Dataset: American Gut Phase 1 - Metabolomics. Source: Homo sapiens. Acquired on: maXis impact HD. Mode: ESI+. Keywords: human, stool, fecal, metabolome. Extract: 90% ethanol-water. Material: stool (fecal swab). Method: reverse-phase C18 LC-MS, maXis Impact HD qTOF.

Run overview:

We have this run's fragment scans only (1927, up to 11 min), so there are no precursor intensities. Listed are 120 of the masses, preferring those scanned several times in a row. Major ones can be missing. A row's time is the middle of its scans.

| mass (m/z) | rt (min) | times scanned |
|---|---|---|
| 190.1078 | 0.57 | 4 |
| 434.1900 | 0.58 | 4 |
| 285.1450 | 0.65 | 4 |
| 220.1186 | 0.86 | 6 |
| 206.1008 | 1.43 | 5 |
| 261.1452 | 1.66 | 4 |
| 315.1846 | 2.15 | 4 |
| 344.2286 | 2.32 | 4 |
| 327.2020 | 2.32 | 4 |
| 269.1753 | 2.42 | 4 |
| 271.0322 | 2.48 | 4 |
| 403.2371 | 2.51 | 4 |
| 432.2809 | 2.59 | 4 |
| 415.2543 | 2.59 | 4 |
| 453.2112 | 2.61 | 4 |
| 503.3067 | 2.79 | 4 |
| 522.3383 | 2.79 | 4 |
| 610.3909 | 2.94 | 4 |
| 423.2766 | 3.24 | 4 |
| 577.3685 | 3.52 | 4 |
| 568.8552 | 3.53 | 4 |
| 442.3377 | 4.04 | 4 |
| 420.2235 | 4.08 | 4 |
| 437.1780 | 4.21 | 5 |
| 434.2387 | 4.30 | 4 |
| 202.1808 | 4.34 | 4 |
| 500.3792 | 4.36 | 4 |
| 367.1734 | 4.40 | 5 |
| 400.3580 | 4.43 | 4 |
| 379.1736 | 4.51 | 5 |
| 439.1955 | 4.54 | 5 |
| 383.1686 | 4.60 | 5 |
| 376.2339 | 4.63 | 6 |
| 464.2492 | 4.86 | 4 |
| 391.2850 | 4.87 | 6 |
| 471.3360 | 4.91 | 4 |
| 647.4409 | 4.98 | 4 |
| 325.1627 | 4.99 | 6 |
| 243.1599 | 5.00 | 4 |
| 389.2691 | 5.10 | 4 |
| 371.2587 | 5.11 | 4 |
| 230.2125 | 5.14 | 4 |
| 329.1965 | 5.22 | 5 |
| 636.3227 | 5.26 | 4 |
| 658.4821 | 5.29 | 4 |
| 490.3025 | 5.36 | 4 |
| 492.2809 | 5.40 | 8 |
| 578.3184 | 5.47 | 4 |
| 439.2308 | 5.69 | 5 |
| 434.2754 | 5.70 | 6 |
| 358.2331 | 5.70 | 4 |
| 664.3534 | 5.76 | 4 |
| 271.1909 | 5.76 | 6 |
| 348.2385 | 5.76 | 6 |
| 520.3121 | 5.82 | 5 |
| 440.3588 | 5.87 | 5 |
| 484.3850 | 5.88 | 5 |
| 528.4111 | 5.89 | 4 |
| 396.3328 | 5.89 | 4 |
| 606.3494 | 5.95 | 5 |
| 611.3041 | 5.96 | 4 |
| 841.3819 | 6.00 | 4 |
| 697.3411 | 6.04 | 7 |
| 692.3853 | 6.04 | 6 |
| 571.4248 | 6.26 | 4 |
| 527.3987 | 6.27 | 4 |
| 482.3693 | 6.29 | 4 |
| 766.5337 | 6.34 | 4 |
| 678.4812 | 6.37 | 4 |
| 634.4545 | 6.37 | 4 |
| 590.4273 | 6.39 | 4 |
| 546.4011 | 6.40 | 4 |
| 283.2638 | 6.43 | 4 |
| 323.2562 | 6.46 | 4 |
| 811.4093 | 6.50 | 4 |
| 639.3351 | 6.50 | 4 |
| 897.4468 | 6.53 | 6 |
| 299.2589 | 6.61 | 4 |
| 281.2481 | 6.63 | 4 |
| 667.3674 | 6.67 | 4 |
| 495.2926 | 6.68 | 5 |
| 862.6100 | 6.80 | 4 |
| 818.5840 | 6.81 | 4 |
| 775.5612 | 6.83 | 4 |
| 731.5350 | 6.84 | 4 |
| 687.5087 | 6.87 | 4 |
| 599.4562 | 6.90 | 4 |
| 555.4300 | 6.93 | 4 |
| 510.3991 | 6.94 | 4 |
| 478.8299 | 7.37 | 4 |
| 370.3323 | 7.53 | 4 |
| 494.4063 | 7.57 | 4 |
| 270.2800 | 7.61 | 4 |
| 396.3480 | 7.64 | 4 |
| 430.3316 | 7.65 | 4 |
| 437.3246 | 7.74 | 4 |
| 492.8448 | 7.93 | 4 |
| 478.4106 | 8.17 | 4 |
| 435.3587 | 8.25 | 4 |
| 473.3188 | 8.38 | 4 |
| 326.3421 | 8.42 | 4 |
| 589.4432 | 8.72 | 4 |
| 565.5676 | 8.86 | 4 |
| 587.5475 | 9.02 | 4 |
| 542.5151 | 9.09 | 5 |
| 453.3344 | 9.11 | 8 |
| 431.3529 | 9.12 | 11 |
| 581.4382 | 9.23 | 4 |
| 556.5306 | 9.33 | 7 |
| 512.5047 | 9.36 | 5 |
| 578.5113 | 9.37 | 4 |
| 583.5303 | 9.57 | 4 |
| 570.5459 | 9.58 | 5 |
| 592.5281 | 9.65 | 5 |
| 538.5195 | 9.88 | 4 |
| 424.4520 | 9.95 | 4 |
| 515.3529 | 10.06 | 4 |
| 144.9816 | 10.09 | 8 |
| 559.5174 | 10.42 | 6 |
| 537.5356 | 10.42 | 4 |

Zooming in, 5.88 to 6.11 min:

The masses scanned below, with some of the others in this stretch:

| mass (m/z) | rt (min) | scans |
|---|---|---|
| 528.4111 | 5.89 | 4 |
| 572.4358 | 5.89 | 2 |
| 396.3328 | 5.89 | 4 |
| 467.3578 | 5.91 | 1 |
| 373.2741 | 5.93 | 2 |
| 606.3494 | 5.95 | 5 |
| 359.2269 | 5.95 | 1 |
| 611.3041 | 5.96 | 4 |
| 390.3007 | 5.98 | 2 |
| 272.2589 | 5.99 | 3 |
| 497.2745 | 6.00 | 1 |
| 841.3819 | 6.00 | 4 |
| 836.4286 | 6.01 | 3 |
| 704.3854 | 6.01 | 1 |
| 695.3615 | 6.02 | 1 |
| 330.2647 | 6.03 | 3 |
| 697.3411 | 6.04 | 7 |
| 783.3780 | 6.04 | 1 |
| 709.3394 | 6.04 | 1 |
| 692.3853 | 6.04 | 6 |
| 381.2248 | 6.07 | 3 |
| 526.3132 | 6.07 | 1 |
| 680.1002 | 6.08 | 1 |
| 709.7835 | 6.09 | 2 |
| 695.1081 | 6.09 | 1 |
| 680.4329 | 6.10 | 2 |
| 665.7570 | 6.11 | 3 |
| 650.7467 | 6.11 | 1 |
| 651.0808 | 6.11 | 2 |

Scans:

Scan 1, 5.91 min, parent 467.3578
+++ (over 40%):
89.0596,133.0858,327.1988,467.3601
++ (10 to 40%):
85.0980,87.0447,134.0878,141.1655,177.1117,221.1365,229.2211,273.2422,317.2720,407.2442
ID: Ion C24H51O8+, likely [M+H]+ of C24H50O8; structure open. Estimated probability 0.82.
Chance of each structure for C24H50O8 [M+H]+: CCCCCCCCCCOCCOCCOCCOCCOCCOCCOCCO 0.29 | OCCOCCOCCOCCCCCCCCCCCCOCCOCCOCCO 0.13 | CCCCCCCCCCC(O)COCCOCCOCCOCCOCCOCCO 0.04 | CC(C)CCCCCCCOCCOCCOCCOCCOCCOCCOCCO 0.03 | something else 0.51
Peak formulas, by exact mass: 87.0447 C4H7O2+ | 89.0596 C4H9O2+ | 273.2422 C16H33O3+ | 327.1988 C14H31O8+ | 467.3601 C24H51O8+ precursor

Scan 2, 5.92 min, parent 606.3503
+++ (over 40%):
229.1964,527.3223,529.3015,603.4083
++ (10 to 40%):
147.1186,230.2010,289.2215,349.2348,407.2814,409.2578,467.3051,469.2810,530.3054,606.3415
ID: Best ion formula, uncertain: C29H52NO12+. A better scan would help confirm this.

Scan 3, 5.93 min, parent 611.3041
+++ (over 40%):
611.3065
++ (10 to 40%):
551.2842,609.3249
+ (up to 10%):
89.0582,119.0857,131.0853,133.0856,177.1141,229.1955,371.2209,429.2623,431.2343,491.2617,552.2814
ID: Best ion formula, uncertain: C29H48NaO12+. A better scan would help confirm this.

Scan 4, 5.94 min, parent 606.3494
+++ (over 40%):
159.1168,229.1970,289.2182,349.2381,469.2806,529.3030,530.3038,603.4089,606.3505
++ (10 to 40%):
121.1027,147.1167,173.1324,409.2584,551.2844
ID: Best ion formula, uncertain: C29H52NO12+. A better scan would help confirm this.

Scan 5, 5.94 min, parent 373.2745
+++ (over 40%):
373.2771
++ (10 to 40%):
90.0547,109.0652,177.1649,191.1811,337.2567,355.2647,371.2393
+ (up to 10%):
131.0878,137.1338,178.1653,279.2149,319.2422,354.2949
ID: Mass differences fit H2O to 355.2647, 3 H2O to 319.2422. Low-mass fragments fit 109.0652 C7H9O+, 90.0547 C3H8NO2+.

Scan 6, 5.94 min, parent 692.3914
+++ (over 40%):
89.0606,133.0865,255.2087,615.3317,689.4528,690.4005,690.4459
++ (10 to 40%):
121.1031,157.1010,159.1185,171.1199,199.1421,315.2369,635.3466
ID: Low-mass fragments fit 157.1010 C12H13+.

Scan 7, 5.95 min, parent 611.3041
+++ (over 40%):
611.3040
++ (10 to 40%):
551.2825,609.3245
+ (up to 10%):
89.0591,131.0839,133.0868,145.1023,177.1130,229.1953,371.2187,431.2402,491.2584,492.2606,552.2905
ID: Best ion formula, uncertain: C29H48NaO12+. A better scan would help confirm this. Estimated probability 0.82.
Peak formulas, by exact mass: 89.0591 C4H9O2+ | 229.1953 C17H25+ | 371.2187 C21H32NaO4+ | 431.2402 C23H36NaO6+ | 491.2584 C25H40NaO8+ | 551.2825 C27H44NaO10+ loss of C2H4O2 | 611.3040 C29H48NaO12+ precursor

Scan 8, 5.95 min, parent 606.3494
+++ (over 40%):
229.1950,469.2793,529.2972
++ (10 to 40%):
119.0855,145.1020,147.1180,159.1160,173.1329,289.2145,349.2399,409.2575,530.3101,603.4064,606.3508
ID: Best ion formula, uncertain: C29H52NO12+. A better scan would help confirm this. Estimated probability 0.77.
Peak formulas, by exact mass: 119.0855 C9H11+ | 159.1160 C12H15+ | 173.1329 C13H17+ | 229.1950 C17H25+ | 289.2145 C19H29O2+ | 409.2575 C23H37O6+ | 469.2793 C25H41O8+ | 529.2972 C27H45O10+ loss of C2H7NO2 | 530.3101 C27H46O10+• | 606.3508 C29H52NO12+ precursor

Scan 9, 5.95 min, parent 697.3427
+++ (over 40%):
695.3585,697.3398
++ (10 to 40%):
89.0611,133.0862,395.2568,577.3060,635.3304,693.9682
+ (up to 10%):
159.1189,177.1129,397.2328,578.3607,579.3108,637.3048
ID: Best ion formula, uncertain: C33H54NaO14+. A better scan would help confirm this.

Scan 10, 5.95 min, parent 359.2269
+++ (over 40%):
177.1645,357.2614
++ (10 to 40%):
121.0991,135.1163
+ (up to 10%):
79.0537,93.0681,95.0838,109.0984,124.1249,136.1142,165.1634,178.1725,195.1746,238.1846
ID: Low-mass fragments fit 165.1634 C12H21+, 135.1163 C10H15+, 79.0537 C6H7+.

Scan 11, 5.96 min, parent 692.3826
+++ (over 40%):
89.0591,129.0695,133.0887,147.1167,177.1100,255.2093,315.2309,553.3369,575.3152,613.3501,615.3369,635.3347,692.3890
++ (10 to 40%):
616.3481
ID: Best ion formula, uncertain: C33H58NO14+. A better scan would help confirm this. Estimated probability 0.75.
Peak formulas, by exact mass: 89.0591 C4H9O2+ | 129.0695 C10H9+ | 147.1167 C11H15+ | 255.2093 C19H27+ | 315.2309 C21H31O2+ | 553.3369 C30H49O9+ | 615.3369 C31H51O12+ loss of C2H7NO2 | 692.3890 C33H58NO14+ precursor

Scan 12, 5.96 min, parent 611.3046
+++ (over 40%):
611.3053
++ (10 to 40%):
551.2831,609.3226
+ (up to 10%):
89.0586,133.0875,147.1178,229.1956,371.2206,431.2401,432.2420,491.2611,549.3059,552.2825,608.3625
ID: Best ion formula, uncertain: C29H48NaO12+. A better scan would help confirm this. Estimated probability 0.82.
Peak formulas, by exact mass: 89.0586 C4H9O2+ | 229.1956 C17H25+ | 371.2206 C21H32NaO4+ | 431.2401 C23H36NaO6+ | 611.3053 C29H48NaO12+ precursor

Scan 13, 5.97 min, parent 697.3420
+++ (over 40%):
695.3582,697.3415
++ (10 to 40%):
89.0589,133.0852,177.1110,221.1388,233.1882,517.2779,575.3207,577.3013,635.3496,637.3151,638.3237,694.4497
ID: Best ion formula, uncertain: C33H54NaO14+. A better scan would help confirm this. Estimated probability 0.74.
Peak formulas, by exact mass: 89.0589 C4H9O2+ | 221.1388 C10H21O5+ | 517.2779 C27H42NaO8+ | 577.3013 C31H45O10+ | 637.3151 C31H50NaO12+ loss of C2H4O2 | 638.3237 C31H51NaO12+• | 697.3415 C33H54NaO14+ precursor

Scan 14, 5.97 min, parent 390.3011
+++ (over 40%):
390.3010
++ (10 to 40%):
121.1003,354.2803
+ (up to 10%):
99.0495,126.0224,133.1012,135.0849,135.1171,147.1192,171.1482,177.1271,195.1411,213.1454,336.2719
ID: Ion formula C24H40NO3+; adduct and structure open.

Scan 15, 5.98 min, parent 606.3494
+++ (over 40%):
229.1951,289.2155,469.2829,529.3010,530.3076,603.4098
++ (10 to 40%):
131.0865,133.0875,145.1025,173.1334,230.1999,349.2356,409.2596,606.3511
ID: Best ion formula, uncertain: C29H52NO12+. A better scan would help confirm this. Estimated probability 0.77.
Peak formulas, by exact mass: 229.1951 C17H25+ | 289.2155 C19H29O2+ | 349.2356 C21H33O4+ | 409.2596 C23H37O6+ | 469.2829 C28H39NO5+• | 529.3010 C27H45O10+ loss of C2H7NO2 | 530.3076 C27H46O10+• | 606.3511 C29H52NO12+ precursor

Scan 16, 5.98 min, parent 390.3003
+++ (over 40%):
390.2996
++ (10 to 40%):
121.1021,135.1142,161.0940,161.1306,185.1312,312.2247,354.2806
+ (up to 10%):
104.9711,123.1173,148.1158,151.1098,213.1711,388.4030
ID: Best ion formula, uncertain: C24H40NO3+.

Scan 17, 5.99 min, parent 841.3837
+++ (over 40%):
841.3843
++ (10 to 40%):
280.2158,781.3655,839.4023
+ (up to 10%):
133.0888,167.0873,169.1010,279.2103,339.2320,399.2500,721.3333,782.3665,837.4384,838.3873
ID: Best ion formula, uncertain: C39H62NaO18+. Another ion of the same compound would help confirm this.

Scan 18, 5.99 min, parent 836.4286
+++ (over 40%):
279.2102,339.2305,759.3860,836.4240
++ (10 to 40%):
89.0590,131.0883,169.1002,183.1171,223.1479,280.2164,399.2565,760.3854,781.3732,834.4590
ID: Best ion formula, uncertain: C39H66NO18+. A better scan would help confirm this. Estimated probability 0.80.
Peak formulas, by exact mass: 89.0590 C4H9O2+ | 169.1002 C13H13+ | 183.1171 C14H15+ | 223.1479 C17H19+ | 279.2102 C21H27+ | 339.2305 C23H31O2+ | 399.2565 C18H39O9+ | 759.3860 C33H61NO18+• | 760.3854 C37H60O16+• | 781.3732 C35H59NO18+• | 836.4240 C39H66NO18+ precursor

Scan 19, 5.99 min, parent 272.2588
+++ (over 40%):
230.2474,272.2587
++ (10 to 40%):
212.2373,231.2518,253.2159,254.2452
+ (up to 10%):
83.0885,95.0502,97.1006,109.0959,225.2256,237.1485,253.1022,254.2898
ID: Ion formula C16H34NO2+; adduct and structure open. A better scan would help confirm this. Estimated probability 0.97.
Peak formulas, by exact mass: 97.1006 C7H13+ | 212.2373 C14H30N+ loss of C2H4O2 | 230.2474 C14H32NO+ loss of C2H2O | 272.2587 C16H34NO2+ precursor

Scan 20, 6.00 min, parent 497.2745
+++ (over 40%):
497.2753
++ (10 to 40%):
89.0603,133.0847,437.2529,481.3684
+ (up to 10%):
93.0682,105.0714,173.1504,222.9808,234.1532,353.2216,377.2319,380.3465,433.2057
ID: Best ion formula, uncertain: C26H41O9+. A better scan would help confirm this.

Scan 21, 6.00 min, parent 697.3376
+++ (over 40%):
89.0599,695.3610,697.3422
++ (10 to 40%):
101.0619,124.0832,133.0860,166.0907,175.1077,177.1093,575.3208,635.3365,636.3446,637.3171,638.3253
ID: Best ion formula, uncertain: C33H54NaO14+. A better scan would help confirm this.

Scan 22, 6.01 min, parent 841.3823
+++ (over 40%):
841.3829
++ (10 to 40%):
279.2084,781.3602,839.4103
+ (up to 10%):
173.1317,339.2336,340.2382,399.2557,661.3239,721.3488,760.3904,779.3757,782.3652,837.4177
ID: Best ion formula, uncertain: C39H62NaO18+. Another ion of the same compound would help confirm this. Estimated probability 0.78.
Peak formulas, by exact mass: 173.1317 C13H17+ | 399.2557 C18H39O9+ | 760.3904 C37H60O16+• | 781.3602 C37H58NaO16+ loss of C2H4O2 | 841.3829 C39H62NaO18+ precursor

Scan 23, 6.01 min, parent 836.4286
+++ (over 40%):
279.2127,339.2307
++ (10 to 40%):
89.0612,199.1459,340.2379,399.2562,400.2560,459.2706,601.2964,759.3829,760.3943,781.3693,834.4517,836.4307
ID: Best ion formula, uncertain: C39H66NO18+. A better scan would help confirm this. Estimated probability 0.80.
Peak formulas, by exact mass: 339.2307 C23H31O2+ | 340.2379 C23H32O2+• | 399.2562 C18H39O9+ | 459.2706 C27H39O6+ | 759.3829 C37H59O16+ loss of C2H7NO2 | 760.3943 C33H62NO18+ loss of C6H4 | 781.3693 C35H59NO18+• | 836.4307 C39H66NO18+ precursor

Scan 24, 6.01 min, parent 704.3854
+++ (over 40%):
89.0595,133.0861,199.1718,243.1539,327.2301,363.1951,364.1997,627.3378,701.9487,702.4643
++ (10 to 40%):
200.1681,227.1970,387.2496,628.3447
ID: Best ion formula, uncertain: C34H58NO14+. Another ion of the same compound would help confirm this.

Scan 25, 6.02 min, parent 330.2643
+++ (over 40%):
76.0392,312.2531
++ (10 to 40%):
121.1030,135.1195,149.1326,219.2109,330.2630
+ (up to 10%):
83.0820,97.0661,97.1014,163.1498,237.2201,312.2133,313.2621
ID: Likely 3-hydroxyhexadecanoyl glycine, CCCCCCCCCCCCCC(O)CC(=O)NCC(=O)O or a close isomer (C18H35NO4, [M+H]+). Estimated probability 0.79. Class: Carboxylic acids and derivatives.
Peak formulas, by exact mass: 76.0392 C2H6NO2+ | 97.1014 C7H13+ | 149.1326 C11H17+ | 219.2109 C16H27+ | 237.2201 C16H29O+ loss of C2H7NO3 | 312.2531 C18H34NO3+ loss of H2O | 330.2630 C18H36NO4+ precursor

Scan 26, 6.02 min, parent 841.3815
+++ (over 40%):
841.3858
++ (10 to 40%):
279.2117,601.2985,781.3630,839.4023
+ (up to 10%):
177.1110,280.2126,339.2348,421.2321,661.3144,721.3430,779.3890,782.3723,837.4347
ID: Best ion formula, uncertain: C39H62NaO18+. Another ion of the same compound would help confirm this. Estimated probability 0.75.
Peak formulas, by exact mass: 279.2117 C21H27+ | 421.2321 C25H34NaO4+ | 601.2985 C31H46NaO10+ | 661.3144 C33H50NaO12+ | 841.3858 C39H62NaO18+ precursor

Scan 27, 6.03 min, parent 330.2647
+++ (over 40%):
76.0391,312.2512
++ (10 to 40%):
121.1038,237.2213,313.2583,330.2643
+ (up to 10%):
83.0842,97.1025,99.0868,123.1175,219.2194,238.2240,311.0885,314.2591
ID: [M+H]+ of C18H35NO4; a weak lead is 3-hydroxyhexadecanoyl glycine, CCCCCCCCCCCCCC(O)CC(=O)NCC(=O)O or something close to it. A better scan would help confirm this. Estimated probability 0.52.
Chance of each structure for C18H35NO4 [M+H]+: 3-hydroxyhexadecanoyl glycine, CCCCCCCCCCCCCC(O)CC(=O)NCC(=O)O 0.18 | something else 0.82
Peak formulas, by exact mass: 76.0391 C2H6NO2+ | 123.1175 C9H15+ | 237.2213 C16H29O+ loss of C2H7NO3 | 312.2512 C18H34NO3+ loss of H2O | 330.2643 C18H36NO4+ precursor

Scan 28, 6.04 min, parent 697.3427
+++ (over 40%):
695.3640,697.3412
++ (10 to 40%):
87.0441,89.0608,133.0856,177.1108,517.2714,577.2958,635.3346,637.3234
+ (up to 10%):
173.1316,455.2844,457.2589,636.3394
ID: Best ion formula, uncertain: C33H54NaO14+. A better scan would help confirm this.

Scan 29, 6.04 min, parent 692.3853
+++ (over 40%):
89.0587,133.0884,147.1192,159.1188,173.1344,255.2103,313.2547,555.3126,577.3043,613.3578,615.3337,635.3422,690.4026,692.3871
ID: Best ion formula, uncertain: C33H58NO14+. A better scan would help confirm this.

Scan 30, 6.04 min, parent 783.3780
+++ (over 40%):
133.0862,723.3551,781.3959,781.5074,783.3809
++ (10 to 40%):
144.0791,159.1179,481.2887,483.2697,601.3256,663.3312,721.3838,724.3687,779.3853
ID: Mass differences fit C2H4O2 to 723.3551.

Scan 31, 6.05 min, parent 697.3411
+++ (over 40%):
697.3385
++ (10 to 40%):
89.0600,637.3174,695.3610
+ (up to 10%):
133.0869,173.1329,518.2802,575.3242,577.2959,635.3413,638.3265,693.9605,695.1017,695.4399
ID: Best ion formula, uncertain: C33H54NaO14+. A better scan would help confirm this. Estimated probability 0.76.
Peak formulas, by exact mass: 89.0600 C4H9O2+ | 173.1329 C13H17+ | 575.3242 C25H51O14+ | 577.2959 C29H46NaO10+ | 635.3413 C32H52NaO11+ loss of CH2O3 | 637.3174 C31H50NaO12+ loss of C2H4O2 | 697.3385 C33H54NaO14+ precursor

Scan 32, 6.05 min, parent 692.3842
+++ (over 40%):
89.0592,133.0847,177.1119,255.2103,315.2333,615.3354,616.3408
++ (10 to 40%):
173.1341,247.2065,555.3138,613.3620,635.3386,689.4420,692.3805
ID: Best ion formula, uncertain: C33H58NO14+. A better scan would help confirm this. Estimated probability 0.79.
Peak formulas, by exact mass: 89.0592 C4H9O2+ | 247.2065 C17H27O+ | 255.2103 C19H27+ | 555.3138 C29H47O10+ | 615.3354 C31H51O12+ loss of C2H7NO2 | 692.3805 C33H58NO14+ precursor

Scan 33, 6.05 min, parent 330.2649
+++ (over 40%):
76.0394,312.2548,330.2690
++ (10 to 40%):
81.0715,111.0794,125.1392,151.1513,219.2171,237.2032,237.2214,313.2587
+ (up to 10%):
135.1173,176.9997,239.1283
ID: Ion formula C18H36NO4+; adduct and structure open. A better scan would help confirm this.

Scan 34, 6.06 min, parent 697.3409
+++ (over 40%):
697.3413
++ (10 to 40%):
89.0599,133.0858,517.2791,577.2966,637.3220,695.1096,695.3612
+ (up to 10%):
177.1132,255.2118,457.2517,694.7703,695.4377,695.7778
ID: Best ion formula, uncertain: C33H54NaO14+. A better scan would help confirm this. Estimated probability 0.76.
Peak formulas, by exact mass: 89.0599 C4H9O2+ | 255.2118 C19H27+ | 517.2791 C27H42NaO8+ | 697.3413 C33H54NaO14+ precursor

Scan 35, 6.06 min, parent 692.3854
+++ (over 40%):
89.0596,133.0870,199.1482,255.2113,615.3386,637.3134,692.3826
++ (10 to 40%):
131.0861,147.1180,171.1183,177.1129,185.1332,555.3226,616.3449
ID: Best ion formula, uncertain: C33H58NO14+. A better scan would help confirm this. Estimated probability 0.79.
Peak formulas, by exact mass: 89.0596 C4H9O2+ | 131.0861 C10H11+ | 185.1332 C14H17+ | 199.1482 C15H19+ | 255.2113 C19H27+ | 615.3386 C31H51O12+ loss of C2H7NO2 | 692.3826 C33H58NO14+ precursor

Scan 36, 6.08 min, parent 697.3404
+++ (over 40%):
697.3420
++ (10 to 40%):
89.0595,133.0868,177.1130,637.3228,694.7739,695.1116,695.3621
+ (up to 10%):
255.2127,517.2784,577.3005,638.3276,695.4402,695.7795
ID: Best ion formula, uncertain: C33H54NaO14+. A better scan would help confirm this.

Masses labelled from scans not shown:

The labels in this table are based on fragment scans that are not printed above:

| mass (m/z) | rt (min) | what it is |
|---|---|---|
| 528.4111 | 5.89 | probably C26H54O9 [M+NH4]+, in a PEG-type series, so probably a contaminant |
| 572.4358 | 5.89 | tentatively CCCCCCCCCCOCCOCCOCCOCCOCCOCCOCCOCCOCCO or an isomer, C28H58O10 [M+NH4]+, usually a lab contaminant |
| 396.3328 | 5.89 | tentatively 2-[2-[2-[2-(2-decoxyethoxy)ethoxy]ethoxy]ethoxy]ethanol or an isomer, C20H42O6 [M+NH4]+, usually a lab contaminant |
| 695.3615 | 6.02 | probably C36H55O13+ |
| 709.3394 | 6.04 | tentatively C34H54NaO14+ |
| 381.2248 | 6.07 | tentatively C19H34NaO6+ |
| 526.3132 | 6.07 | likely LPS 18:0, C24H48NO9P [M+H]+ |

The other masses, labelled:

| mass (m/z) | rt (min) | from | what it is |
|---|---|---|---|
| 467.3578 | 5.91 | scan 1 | probably C24H50O8 [M+H]+ |
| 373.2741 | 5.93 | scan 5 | not assigned |
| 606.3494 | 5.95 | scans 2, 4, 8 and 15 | tentatively C29H52NO12+ |
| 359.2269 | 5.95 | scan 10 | not assigned |
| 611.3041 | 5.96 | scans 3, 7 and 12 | tentatively C29H48NaO12+ |
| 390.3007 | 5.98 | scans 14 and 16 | probably C24H40NO3+ |
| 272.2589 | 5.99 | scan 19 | probably C16H34NO2+ |
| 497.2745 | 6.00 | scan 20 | tentatively C26H41O9+ |
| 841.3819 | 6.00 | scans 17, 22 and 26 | tentatively C39H62NaO18+ |
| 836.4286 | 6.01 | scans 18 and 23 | tentatively C39H66NO18+ |
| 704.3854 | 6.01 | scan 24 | tentatively C34H58NO14+ |
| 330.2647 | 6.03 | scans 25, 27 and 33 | likely 3-hydroxyhexadecanoyl glycine or an isomer, C18H35NO4 [M+H]+ |
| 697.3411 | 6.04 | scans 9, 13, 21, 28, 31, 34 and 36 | tentatively C33H54NaO14+ |
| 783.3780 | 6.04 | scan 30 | not assigned |
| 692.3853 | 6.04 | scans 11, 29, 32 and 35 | tentatively C33H58NO14+ |
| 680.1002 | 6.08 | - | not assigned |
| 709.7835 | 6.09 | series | likely a PEG-type polymer or detergent, one of a series with steps of C2H4O |
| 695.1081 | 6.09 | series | likely a PEG-type polymer or detergent, one of a series with steps of C2H4O |
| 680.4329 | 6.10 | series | likely a PEG-type polymer or detergent, one of a series with steps of C2H4O |
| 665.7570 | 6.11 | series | likely a PEG-type polymer or detergent, one of a series with steps of C2H4O |
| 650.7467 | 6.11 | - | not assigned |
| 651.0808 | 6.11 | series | likely a PEG-type polymer or detergent, one of a series with steps of C2H4O |